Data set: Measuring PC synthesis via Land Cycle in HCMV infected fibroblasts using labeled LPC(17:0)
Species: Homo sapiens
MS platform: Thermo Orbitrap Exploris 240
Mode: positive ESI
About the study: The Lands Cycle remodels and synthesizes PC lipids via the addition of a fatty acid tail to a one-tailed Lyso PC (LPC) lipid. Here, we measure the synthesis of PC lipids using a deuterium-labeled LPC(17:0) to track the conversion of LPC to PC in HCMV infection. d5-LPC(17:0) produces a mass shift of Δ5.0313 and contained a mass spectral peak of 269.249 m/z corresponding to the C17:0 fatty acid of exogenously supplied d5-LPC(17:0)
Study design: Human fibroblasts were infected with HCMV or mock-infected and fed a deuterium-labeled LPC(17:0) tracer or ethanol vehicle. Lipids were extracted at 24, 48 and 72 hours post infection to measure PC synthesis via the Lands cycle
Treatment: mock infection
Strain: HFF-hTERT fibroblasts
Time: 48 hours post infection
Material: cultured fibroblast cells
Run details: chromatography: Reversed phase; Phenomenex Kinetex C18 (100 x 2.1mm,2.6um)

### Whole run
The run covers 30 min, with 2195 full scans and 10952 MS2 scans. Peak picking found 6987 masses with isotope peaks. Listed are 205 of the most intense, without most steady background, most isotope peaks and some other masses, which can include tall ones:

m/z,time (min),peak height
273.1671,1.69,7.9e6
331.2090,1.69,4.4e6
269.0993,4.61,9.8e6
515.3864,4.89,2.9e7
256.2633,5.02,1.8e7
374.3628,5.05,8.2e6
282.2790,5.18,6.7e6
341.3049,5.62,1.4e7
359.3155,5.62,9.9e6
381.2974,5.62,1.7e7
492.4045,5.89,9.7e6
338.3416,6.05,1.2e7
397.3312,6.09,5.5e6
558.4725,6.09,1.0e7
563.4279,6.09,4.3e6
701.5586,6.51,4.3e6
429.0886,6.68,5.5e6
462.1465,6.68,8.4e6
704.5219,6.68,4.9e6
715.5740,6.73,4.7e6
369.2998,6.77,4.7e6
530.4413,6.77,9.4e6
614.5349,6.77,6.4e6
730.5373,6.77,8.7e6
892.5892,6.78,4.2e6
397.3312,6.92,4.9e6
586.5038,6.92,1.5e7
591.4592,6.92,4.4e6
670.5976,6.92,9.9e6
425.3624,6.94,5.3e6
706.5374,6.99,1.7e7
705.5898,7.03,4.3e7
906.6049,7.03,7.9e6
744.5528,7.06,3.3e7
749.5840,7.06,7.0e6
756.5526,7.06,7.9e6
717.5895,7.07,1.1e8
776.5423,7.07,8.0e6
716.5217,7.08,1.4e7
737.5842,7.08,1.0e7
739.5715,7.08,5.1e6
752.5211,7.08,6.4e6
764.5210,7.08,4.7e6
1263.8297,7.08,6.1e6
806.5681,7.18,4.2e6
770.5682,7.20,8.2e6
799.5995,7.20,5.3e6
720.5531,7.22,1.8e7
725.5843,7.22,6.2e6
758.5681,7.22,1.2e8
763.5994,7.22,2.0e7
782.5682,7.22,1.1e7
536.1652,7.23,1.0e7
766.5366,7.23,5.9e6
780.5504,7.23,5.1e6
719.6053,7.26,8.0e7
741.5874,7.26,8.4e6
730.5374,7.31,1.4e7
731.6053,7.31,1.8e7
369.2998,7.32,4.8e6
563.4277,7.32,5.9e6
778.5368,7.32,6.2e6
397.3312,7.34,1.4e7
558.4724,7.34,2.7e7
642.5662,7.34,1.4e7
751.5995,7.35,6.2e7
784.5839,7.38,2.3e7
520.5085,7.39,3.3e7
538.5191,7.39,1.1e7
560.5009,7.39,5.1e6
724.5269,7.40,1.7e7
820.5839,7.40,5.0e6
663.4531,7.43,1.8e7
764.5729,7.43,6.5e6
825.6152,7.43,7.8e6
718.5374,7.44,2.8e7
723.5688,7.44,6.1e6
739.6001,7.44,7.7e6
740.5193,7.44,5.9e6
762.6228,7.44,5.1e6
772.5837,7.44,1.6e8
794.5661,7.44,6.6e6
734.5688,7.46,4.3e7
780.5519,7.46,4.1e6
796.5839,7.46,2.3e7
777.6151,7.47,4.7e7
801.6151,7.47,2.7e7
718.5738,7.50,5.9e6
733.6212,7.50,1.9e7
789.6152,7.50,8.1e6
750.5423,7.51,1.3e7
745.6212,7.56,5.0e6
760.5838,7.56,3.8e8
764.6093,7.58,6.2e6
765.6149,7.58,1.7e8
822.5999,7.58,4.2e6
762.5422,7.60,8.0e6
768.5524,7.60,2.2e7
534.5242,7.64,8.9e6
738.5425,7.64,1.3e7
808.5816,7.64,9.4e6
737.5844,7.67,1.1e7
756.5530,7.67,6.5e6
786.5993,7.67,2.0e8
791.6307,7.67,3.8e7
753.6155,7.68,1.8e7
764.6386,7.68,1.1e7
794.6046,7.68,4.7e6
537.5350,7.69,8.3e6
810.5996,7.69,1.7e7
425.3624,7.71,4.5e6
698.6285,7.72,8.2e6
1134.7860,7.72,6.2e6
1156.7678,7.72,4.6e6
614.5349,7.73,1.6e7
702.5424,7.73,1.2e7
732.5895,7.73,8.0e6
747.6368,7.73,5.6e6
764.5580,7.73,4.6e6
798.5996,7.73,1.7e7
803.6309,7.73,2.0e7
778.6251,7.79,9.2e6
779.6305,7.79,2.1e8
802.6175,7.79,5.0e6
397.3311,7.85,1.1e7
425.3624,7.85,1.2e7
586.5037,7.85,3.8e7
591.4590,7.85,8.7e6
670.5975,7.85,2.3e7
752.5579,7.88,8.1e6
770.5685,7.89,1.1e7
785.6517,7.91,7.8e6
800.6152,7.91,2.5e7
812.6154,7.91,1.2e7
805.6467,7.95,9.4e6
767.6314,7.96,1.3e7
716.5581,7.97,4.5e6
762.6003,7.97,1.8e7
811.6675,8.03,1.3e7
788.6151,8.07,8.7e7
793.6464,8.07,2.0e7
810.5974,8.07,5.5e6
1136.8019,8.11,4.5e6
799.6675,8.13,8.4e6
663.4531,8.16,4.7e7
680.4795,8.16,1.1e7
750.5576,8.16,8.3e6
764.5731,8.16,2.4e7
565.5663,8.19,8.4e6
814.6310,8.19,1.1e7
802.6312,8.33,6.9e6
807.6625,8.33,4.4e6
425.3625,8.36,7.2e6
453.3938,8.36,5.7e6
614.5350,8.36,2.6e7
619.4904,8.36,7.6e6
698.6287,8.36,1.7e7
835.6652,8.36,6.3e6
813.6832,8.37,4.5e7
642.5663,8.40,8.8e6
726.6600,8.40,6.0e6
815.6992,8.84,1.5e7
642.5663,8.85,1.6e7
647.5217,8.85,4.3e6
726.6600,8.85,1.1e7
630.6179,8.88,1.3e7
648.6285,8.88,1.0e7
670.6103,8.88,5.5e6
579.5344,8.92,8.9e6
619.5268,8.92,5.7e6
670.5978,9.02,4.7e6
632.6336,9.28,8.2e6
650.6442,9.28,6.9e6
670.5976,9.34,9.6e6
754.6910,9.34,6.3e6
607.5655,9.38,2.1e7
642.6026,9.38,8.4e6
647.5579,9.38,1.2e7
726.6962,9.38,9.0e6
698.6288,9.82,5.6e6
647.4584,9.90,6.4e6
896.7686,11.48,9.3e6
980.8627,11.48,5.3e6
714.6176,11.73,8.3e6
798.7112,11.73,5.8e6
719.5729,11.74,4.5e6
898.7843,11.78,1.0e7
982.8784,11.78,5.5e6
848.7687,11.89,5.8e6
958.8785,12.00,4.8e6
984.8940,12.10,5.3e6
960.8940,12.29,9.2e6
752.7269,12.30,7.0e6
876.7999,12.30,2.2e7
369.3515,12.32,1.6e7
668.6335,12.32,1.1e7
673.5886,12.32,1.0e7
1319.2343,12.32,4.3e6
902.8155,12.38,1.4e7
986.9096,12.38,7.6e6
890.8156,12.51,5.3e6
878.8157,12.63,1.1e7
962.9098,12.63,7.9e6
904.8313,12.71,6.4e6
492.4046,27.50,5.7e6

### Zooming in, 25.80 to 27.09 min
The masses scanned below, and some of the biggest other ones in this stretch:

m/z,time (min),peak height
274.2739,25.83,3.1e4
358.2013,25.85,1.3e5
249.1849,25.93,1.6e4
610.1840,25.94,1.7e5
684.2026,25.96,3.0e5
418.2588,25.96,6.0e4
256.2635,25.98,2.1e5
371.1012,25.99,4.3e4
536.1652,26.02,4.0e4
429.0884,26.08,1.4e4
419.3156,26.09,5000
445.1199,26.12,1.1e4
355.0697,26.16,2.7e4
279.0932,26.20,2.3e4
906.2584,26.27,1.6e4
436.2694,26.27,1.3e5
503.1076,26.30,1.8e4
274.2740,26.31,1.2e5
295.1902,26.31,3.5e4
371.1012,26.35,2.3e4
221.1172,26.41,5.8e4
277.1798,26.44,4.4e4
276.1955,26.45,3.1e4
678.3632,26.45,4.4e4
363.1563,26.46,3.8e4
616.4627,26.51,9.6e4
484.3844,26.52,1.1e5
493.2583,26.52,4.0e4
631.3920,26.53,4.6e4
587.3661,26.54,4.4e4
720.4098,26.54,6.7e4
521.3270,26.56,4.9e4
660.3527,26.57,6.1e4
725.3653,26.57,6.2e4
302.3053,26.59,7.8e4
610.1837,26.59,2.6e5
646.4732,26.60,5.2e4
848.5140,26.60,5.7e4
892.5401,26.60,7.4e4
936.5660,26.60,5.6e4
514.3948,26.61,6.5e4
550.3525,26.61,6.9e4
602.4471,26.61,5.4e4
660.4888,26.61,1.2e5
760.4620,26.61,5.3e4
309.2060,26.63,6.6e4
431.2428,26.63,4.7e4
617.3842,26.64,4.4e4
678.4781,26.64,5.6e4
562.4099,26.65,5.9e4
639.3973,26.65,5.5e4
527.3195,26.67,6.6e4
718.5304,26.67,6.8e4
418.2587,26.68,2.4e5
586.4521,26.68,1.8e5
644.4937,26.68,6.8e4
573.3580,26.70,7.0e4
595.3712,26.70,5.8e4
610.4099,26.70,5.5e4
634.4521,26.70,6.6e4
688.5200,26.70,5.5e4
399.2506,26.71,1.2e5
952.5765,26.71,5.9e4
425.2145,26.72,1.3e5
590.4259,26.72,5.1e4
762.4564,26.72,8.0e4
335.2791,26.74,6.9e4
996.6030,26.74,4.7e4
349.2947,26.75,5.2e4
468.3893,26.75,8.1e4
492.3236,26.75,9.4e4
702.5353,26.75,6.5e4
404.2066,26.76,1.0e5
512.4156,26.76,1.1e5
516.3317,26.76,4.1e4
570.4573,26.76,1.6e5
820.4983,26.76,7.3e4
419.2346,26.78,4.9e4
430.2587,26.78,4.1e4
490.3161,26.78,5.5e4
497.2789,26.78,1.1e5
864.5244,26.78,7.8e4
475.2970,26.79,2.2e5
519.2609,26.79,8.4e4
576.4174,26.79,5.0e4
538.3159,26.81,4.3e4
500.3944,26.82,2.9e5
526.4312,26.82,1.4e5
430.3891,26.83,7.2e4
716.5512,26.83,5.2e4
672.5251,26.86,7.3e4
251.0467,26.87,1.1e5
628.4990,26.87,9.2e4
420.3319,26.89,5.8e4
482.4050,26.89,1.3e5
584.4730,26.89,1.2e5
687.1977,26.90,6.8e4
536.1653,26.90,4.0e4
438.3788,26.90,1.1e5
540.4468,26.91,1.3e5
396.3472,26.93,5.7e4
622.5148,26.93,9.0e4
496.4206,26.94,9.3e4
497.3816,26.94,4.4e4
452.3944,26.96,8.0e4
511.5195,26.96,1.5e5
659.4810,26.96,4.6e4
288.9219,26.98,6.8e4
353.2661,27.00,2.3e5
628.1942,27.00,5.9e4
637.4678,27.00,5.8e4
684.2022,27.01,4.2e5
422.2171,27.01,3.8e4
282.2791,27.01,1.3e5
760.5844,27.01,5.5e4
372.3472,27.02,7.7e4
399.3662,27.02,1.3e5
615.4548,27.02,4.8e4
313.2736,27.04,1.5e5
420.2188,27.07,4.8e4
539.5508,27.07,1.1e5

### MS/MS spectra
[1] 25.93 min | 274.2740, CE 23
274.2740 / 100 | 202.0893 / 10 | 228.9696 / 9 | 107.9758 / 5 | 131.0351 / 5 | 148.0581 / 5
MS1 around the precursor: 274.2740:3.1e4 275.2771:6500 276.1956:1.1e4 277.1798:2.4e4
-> Best ion formula, uncertain: C16H36NO2+.

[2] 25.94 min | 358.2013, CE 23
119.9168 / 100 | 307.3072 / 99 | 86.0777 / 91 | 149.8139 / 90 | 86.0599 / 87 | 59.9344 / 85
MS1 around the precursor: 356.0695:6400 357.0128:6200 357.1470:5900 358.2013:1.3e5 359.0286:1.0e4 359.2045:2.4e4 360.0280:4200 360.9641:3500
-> Best ion formula, uncertain: C21H28NO4+. This scan alone may not settle the call. Much of the strong signal is not assigned to this ion.

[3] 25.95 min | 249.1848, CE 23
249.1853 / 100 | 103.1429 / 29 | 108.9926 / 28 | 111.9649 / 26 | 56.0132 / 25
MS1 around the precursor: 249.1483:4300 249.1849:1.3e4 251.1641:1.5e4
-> Best ion formula, uncertain: C16H25O2+. Much of the strong signal is not assigned to this ion.

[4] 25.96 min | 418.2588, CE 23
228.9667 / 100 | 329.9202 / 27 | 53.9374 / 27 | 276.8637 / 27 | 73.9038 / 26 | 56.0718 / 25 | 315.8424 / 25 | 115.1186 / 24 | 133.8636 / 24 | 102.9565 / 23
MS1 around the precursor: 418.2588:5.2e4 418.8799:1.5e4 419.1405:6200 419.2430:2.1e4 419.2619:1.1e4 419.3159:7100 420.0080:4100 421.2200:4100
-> Best ion formula, uncertain: C24H36NO5+. Another ion of the same compound would help confirm this. Much of the strong signal is not assigned to this ion.

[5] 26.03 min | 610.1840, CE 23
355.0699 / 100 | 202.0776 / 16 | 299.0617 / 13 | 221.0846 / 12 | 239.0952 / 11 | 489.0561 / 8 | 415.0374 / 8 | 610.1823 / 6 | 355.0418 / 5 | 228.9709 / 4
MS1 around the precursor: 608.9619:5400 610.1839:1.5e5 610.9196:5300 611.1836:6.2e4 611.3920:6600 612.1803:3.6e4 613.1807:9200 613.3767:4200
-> Reads as siloxane background ion. Confidence 0.95.

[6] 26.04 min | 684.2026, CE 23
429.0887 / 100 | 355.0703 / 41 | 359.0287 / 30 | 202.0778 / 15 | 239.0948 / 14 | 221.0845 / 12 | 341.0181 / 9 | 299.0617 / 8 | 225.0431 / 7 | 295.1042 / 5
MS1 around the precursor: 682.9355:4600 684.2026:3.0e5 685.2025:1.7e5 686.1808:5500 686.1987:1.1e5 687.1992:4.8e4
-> Reads as siloxane background ion. Confidence 0.95.

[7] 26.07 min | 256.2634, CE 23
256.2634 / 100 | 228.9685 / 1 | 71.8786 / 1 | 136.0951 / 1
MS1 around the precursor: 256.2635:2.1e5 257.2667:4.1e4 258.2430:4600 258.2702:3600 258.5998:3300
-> Best ion formula, uncertain: C16H34NO+. Another ion of the same compound would help confirm this.

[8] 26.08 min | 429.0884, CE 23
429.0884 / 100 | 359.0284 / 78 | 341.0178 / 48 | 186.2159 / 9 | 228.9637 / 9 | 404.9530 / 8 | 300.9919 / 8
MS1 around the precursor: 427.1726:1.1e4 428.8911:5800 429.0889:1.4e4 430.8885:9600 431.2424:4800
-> Reads as siloxane background ion. Confidence 0.95.

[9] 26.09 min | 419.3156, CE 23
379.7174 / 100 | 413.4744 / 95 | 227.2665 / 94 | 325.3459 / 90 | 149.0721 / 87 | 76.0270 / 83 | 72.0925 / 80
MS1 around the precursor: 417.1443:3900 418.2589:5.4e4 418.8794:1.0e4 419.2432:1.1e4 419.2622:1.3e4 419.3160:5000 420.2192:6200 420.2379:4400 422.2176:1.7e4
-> Best ion formula, uncertain: C26H43O4+. This scan alone may not settle the call. Much of the strong signal is not assigned to this ion. The spectrum may be mixed.

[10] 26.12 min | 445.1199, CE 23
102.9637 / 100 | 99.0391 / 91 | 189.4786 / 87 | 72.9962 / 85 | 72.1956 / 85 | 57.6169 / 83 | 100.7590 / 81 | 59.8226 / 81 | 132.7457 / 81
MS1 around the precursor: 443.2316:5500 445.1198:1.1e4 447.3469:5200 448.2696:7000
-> Reads as siloxane background ion. This scan alone may not settle the call. Confidence 0.93.

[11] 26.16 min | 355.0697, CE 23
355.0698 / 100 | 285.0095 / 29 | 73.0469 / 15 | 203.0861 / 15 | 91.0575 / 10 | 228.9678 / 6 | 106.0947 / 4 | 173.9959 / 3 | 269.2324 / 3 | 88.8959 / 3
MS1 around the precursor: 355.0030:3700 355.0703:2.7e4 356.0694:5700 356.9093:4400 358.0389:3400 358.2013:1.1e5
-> Reads as siloxane background ion. Confidence 0.95.

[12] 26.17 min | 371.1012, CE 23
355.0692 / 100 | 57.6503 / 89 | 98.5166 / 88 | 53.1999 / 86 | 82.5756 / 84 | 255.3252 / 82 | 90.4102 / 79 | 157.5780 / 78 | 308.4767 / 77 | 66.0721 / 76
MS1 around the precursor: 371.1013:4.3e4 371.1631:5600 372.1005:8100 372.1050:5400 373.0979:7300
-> Reads as siloxane background ion. This scan alone may not settle the call. Confidence 0.93.

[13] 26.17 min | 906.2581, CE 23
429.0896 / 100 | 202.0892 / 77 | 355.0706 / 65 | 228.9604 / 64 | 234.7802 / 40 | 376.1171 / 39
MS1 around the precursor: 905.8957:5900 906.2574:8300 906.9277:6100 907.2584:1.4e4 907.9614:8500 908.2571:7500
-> Reads as siloxane background ion. This scan alone may not settle the call. Confidence 0.93. The spectrum may be mixed.

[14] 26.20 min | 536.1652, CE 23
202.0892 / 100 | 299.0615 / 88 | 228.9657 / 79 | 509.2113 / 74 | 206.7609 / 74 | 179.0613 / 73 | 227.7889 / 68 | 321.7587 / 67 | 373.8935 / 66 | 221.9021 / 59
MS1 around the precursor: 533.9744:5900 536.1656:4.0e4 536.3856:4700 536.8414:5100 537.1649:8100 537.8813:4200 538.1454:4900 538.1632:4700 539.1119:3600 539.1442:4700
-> Reads as siloxane background ion. This scan alone may not settle the call. Confidence 0.93.

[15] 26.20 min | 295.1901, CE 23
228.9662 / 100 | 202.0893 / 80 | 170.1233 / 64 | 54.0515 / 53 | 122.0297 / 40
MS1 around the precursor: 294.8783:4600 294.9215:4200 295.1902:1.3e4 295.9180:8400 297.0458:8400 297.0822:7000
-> Best ion formula, uncertain: C17H27O4+. Another ion of the same compound would help confirm this. Much of the strong signal is not assigned to this ion.

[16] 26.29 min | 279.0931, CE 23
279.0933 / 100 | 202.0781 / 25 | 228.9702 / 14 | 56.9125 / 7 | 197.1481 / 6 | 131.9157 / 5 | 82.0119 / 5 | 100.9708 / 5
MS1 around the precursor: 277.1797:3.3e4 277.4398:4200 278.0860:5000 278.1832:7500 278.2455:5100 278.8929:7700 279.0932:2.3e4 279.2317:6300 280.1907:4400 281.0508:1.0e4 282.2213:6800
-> Best ion formula, uncertain: C18H16OP+. This scan alone may not settle the call.

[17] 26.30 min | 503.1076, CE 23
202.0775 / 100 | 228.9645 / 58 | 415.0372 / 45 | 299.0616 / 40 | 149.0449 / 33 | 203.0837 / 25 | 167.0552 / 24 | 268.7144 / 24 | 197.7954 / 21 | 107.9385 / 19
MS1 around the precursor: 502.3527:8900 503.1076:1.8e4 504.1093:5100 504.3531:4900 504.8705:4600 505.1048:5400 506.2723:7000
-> Reads as siloxane background ion. Confidence 0.95.

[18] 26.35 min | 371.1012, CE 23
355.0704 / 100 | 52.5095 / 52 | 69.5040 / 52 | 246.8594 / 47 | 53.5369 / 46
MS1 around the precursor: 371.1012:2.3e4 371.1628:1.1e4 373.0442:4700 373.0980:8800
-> Reads as siloxane background ion. This scan alone may not settle the call. Confidence 0.93.

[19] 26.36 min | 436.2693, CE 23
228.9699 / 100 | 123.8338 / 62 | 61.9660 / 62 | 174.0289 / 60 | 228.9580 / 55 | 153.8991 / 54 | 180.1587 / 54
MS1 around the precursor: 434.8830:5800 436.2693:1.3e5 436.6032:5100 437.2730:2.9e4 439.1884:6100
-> Best ion formula, uncertain: C24H38NO6+. This scan alone may not settle the call. Much of the strong signal is not assigned to this ion.

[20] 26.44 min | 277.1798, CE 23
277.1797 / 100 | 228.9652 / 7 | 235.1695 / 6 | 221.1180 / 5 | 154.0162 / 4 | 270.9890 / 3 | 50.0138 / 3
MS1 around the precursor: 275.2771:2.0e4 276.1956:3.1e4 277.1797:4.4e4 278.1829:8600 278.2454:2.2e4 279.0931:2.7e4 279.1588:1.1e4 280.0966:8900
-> Best ion formula, uncertain: C17H25O3+.

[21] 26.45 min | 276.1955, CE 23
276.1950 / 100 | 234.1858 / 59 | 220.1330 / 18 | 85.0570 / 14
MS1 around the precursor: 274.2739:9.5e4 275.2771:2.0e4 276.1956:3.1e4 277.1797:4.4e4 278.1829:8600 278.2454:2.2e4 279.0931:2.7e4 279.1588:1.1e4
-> C17H26NO2+; most likely C17H25NO2 as [M+H]+. No structure assigned. Confidence 0.75.
Peak formulas, by exact mass: 276.1950 precursor; 234.1858 C15H24NO+ loss of C2H2O; 220.1330 C13H18NO2+ loss of C4H8
Structure candidates for C17H25NO2 [M+H]+, most likely first: [3-[1-(1-methylpyrrolidin-3-yl)butyl]phenyl] acetate, CCCC(c1cccc(OC(C)=O)c1)C1CCN(C)C1: 0.12; none of these: 0.88

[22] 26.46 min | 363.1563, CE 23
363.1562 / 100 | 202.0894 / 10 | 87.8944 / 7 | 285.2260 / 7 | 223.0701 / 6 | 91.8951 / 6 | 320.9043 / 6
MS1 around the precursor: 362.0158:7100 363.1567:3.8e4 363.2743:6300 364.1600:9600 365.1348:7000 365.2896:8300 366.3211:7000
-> The ion is C21H24NaO4+. Another ion of the same compound would help confirm this.

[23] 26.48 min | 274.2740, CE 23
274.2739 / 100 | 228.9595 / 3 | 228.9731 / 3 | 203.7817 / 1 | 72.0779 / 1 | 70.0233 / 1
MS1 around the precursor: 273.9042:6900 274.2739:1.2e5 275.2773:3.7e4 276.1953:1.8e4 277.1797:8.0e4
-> Best ion formula, uncertain: C16H36NO2+.

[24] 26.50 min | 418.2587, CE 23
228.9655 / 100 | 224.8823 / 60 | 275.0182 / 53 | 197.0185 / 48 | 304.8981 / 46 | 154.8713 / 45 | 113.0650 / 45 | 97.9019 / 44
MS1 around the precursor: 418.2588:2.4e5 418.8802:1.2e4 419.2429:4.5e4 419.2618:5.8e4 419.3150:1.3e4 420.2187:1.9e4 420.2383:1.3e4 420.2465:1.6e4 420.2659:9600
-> Best ion formula, uncertain: C24H36NO5+. Another ion of the same compound would help confirm this. Much of the strong signal is not assigned to this ion.

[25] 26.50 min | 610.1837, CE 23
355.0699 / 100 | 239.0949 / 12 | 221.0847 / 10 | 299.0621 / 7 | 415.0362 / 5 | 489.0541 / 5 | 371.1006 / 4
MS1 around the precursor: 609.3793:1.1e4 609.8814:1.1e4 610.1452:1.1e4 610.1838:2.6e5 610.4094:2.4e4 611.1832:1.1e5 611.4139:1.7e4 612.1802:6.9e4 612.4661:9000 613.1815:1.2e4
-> Reads as siloxane background ion. Confidence 0.95.

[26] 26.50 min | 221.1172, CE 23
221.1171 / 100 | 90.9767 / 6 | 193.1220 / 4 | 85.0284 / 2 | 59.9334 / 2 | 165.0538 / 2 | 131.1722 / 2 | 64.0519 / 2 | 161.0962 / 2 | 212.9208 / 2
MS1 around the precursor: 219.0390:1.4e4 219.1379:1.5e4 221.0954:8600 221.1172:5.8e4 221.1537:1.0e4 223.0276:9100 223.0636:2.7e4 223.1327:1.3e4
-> Best ion formula, uncertain: C13H17O3+.

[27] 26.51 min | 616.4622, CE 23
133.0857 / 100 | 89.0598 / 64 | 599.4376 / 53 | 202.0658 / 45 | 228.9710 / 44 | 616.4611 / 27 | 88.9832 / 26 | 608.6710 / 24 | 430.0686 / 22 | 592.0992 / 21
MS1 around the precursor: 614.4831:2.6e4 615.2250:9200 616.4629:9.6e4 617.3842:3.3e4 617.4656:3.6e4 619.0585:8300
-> Best ion formula, uncertain: C30H66NO11+.

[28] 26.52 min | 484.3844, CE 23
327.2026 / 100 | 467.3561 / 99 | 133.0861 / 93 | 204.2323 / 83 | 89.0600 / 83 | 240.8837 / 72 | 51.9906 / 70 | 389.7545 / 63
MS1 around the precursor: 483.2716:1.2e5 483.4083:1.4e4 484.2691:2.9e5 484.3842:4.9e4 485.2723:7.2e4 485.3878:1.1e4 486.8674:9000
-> Best ion formula, uncertain: C24H54NO8+. The spectrum may be mixed.

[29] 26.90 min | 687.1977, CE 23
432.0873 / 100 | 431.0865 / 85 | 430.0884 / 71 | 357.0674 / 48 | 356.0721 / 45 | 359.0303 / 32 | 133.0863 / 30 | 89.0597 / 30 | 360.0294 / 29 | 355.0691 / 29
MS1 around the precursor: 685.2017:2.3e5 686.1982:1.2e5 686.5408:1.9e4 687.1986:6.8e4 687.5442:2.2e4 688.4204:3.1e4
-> Not annotated.

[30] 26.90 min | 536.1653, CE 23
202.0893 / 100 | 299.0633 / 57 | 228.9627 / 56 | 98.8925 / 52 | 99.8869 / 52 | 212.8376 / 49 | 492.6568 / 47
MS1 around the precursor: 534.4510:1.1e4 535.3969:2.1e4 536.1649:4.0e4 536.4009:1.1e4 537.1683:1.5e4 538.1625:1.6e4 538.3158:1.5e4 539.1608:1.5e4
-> Reads as siloxane background ion. This scan alone may not settle the call. Confidence 0.93.

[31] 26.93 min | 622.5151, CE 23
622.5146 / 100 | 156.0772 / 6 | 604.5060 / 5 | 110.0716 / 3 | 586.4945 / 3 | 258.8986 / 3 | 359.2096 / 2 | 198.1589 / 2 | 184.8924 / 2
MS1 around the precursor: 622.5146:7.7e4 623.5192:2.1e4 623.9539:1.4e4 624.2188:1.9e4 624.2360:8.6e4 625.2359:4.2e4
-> Reads as inorganic or metal-containing ion. This scan alone may not settle the call. Confidence 0.78.

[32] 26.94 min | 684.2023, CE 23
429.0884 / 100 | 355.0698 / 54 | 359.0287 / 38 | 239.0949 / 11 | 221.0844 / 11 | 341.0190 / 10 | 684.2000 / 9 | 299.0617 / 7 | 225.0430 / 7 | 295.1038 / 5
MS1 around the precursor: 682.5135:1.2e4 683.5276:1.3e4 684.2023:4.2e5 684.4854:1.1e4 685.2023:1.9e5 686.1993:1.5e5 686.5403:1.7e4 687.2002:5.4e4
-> Reads as siloxane background ion. Confidence 0.95.

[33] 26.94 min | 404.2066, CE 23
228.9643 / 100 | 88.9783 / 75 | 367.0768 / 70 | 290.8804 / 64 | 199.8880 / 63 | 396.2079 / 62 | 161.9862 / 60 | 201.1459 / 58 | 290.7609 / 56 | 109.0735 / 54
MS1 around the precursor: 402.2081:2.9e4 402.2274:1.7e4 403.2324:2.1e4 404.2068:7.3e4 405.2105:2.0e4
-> Best ion formula, uncertain: C22H30NO6+. This scan alone may not settle the call. Much of the strong signal is not assigned to this ion.

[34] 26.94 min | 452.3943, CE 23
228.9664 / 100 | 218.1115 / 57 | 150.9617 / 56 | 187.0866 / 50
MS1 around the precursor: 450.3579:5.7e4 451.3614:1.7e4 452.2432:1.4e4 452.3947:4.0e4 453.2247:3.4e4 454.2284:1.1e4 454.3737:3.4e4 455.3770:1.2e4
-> Best ion formula, uncertain: C24H54NO6+. This scan alone may not settle the call. Much of the strong signal is not assigned to this ion.

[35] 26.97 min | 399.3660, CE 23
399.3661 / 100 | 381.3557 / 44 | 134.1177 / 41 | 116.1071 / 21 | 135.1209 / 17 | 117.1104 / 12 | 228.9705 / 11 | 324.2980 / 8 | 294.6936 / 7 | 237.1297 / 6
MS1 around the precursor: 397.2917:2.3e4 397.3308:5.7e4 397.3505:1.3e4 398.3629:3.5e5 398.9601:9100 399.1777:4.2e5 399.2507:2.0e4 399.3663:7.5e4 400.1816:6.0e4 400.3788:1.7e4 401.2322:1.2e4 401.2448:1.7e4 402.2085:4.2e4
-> The ion is C24H48NO3+. What was isolated is the M+1 isotope of that ion. The spectrum may be mixed.

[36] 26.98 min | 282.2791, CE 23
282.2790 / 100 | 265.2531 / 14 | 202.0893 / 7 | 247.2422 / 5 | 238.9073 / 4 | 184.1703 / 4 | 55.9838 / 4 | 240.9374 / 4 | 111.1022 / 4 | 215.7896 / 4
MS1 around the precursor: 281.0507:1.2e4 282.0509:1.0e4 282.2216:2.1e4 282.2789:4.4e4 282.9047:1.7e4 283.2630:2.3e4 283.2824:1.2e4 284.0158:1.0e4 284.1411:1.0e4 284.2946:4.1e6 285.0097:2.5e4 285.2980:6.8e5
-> The ion is C18H36NO+. Possibly formed in the source. The spectrum may be mixed.

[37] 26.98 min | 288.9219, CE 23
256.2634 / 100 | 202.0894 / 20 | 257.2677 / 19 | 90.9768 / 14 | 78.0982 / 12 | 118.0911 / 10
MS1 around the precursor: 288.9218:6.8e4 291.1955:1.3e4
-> Reads as inorganic or metal-containing ion. This scan alone may not settle the call. Confidence 0.78.

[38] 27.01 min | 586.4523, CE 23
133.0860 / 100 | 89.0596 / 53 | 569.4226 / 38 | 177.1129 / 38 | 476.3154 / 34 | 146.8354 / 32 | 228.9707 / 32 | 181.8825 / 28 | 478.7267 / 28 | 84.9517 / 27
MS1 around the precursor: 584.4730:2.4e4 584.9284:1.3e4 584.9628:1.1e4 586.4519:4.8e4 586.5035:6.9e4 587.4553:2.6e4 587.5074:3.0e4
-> Best ion formula, uncertain: C29H64NO10+. The spectrum may be mixed.

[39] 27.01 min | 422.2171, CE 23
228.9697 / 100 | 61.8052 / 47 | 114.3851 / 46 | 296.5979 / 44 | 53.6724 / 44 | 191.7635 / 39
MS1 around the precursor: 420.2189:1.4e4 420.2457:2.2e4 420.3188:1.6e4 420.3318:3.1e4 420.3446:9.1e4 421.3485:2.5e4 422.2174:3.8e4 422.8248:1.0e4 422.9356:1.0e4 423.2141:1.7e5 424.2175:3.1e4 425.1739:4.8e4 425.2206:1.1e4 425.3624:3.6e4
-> Best ion formula, uncertain: C22H32NO7+. Another ion of the same compound would help confirm this. Much of the strong signal is not assigned to this ion.

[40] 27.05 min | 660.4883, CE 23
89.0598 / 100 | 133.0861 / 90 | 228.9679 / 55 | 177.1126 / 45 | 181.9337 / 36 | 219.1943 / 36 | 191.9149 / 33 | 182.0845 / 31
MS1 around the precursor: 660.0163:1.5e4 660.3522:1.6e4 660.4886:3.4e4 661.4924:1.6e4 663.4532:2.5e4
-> C32H70NO12+; most likely C32H66O12 as [M+NH4]+. No structure assigned. Confidence 0.74.
Peak formulas, by exact mass: 177.1126 C8H17O4+; 133.0861 C6H13O3+; 89.0598 C4H9O2+
Structure candidates for C32H66O12 [M+NH4]+, most likely first: CCCCCCCCCCOCCOCCOCCOCCOCCOCCOCCOCCOCCOCCOCCO: 0.42; none of these: 0.58

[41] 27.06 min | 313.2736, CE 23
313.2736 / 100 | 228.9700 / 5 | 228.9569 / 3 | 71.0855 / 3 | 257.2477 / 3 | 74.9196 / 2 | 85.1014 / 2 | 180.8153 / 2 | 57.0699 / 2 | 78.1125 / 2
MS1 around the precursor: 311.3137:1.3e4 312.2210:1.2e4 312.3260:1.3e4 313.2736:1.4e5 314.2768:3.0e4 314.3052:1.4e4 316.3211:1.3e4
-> The ion is C19H37O3+. This scan alone may not settle the call.

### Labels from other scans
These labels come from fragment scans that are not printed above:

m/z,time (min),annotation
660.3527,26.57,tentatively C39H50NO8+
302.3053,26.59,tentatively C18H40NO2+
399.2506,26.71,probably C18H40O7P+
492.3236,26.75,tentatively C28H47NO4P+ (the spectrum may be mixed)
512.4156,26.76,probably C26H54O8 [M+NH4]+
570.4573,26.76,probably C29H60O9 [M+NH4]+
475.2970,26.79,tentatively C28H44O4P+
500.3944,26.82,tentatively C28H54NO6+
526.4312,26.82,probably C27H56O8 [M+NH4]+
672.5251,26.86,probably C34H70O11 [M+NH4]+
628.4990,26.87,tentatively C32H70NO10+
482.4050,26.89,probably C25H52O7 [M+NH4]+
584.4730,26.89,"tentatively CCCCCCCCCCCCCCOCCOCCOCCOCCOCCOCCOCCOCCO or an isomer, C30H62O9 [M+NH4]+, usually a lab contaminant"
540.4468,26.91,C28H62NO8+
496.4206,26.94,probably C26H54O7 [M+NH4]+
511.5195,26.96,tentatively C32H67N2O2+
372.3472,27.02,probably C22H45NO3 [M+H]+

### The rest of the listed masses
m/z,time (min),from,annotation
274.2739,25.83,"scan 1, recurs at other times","tentatively C16H36NO2+ (perhaps background, or a peak's tail)"
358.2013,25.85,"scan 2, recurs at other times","tentatively C21H28NO4+ (the spectrum may be mixed) (perhaps background, or a peak's tail)"
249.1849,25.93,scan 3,tentatively C16H25O2+ (the spectrum may be mixed)
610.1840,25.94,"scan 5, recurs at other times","probably a siloxane background ion (perhaps background, or a peak's tail)"
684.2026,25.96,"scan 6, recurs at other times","probably a siloxane background ion (perhaps background, or a peak's tail)"
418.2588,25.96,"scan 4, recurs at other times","tentatively C24H36NO5+ (the spectrum may be mixed) (perhaps background, or a peak's tail)"
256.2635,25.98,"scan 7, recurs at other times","tentatively C16H34NO+ (perhaps background, or a peak's tail)"
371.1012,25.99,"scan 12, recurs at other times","probably a siloxane background ion (perhaps background, or a peak's tail)"
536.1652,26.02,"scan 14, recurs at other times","probably a siloxane background ion (perhaps background, or a peak's tail)"
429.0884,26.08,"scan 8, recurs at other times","probably a siloxane background ion (perhaps background, or a peak's tail)"
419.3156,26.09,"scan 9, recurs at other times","tentatively C26H43O4+ (the spectrum may be mixed) (perhaps background, or a peak's tail)"
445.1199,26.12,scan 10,probably a siloxane background ion
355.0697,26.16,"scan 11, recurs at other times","probably a siloxane background ion (perhaps background, or a peak's tail)"
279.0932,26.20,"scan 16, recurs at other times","tentatively C18H16OP+ (perhaps background, or a peak's tail)"
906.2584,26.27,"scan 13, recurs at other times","probably a siloxane background ion (perhaps background, or a peak's tail)"
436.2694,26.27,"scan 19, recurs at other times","tentatively C24H38NO6+ (the spectrum may be mixed) (perhaps background, or a peak's tail)"
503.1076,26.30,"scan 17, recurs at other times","probably a siloxane background ion (perhaps background, or a peak's tail)"
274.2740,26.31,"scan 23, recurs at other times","tentatively C16H36NO2+ (perhaps background, or a peak's tail)"
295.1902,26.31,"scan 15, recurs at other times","tentatively C17H27O4+ (the spectrum may be mixed) (perhaps background, or a peak's tail)"
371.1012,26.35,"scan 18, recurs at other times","probably a siloxane background ion (perhaps background, or a peak's tail)"
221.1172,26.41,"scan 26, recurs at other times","tentatively C13H17O3+ (perhaps background, or a peak's tail)"
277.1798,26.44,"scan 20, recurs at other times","tentatively C17H25O3+ (perhaps background, or a peak's tail)"
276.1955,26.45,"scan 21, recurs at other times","probably C17H25NO2 [M+H]+ (perhaps background, or a peak's tail)"
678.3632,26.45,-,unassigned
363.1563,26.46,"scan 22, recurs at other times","probably C21H24NaO4+ (perhaps background, or a peak's tail)"
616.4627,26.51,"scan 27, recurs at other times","tentatively C30H66NO11+ (perhaps background, or a peak's tail)"
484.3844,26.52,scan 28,tentatively C24H54NO8+ (the spectrum may be mixed)
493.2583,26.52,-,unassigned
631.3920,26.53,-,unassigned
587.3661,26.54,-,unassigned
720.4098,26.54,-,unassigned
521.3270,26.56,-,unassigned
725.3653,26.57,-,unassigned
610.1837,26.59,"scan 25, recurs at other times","probably a siloxane background ion (perhaps background, or a peak's tail)"
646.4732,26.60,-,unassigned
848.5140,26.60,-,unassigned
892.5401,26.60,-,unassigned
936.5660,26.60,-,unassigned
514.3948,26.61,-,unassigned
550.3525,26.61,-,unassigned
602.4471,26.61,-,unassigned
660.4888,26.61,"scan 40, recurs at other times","probably C32H66O12 [M+NH4]+ (perhaps background, or a peak's tail)"
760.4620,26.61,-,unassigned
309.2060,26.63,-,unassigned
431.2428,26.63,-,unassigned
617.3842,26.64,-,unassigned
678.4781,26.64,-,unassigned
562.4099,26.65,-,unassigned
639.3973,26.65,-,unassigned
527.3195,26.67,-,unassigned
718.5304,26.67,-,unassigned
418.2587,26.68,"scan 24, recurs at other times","tentatively C24H36NO5+ (the spectrum may be mixed) (perhaps background, or a peak's tail)"
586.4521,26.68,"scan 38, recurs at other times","tentatively C29H64NO10+ (the spectrum may be mixed) (perhaps background, or a peak's tail)"
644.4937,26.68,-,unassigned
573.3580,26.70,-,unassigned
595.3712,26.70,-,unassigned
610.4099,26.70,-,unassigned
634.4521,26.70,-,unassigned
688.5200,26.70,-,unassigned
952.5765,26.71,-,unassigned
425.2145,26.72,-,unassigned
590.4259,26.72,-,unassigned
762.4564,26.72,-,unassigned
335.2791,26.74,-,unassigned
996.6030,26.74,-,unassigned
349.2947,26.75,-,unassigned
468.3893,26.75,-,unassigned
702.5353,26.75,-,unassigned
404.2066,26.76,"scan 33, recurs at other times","tentatively C22H30NO6+ (the spectrum may be mixed) (perhaps background, or a peak's tail)"
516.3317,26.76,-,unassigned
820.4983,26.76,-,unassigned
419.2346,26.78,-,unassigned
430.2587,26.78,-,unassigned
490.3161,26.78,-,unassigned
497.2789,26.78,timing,probably [M+Na]+ of the molecule that gives 475.2970 (tentatively C28H43O4P)
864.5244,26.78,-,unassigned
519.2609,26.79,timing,probably [M+2Na-H]+ of the molecule that gives 475.2970 (tentatively C28H43O4P)
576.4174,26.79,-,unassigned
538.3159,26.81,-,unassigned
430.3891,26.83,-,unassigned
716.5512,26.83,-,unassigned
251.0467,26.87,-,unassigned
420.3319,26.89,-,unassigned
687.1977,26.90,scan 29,unassigned
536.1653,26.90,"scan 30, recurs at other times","probably a siloxane background ion (perhaps background, or a peak's tail)"
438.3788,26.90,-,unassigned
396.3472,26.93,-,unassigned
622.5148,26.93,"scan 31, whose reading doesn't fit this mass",unassigned
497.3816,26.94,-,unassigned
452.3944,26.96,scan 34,tentatively C24H54NO6+ (the spectrum may be mixed)
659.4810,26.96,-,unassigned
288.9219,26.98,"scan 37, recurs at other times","probably an inorganic or metal-containing ion (perhaps background, or a peak's tail)"
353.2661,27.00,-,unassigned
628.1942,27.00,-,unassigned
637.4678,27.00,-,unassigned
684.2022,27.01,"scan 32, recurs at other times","probably a siloxane background ion (perhaps background, or a peak's tail)"
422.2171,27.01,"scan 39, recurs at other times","tentatively C22H32NO7+ (the spectrum may be mixed) (perhaps background, or a peak's tail)"
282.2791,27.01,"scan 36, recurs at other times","probably C18H36NO+ (the spectrum may be mixed) (perhaps background, or a peak's tail)"
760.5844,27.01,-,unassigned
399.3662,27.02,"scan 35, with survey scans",probably an isotope peak of 398.3629
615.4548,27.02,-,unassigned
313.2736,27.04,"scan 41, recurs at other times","probably C19H37O3+ (perhaps background, or a peak's tail)"
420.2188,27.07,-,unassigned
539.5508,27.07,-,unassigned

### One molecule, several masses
- At 26.79 min, 3 masses probably come from one molecule, C28H43O4P: 475.2970 [M+H]+, 497.2789 [M+Na]+ and 519.2609 [M+2Na-H]+.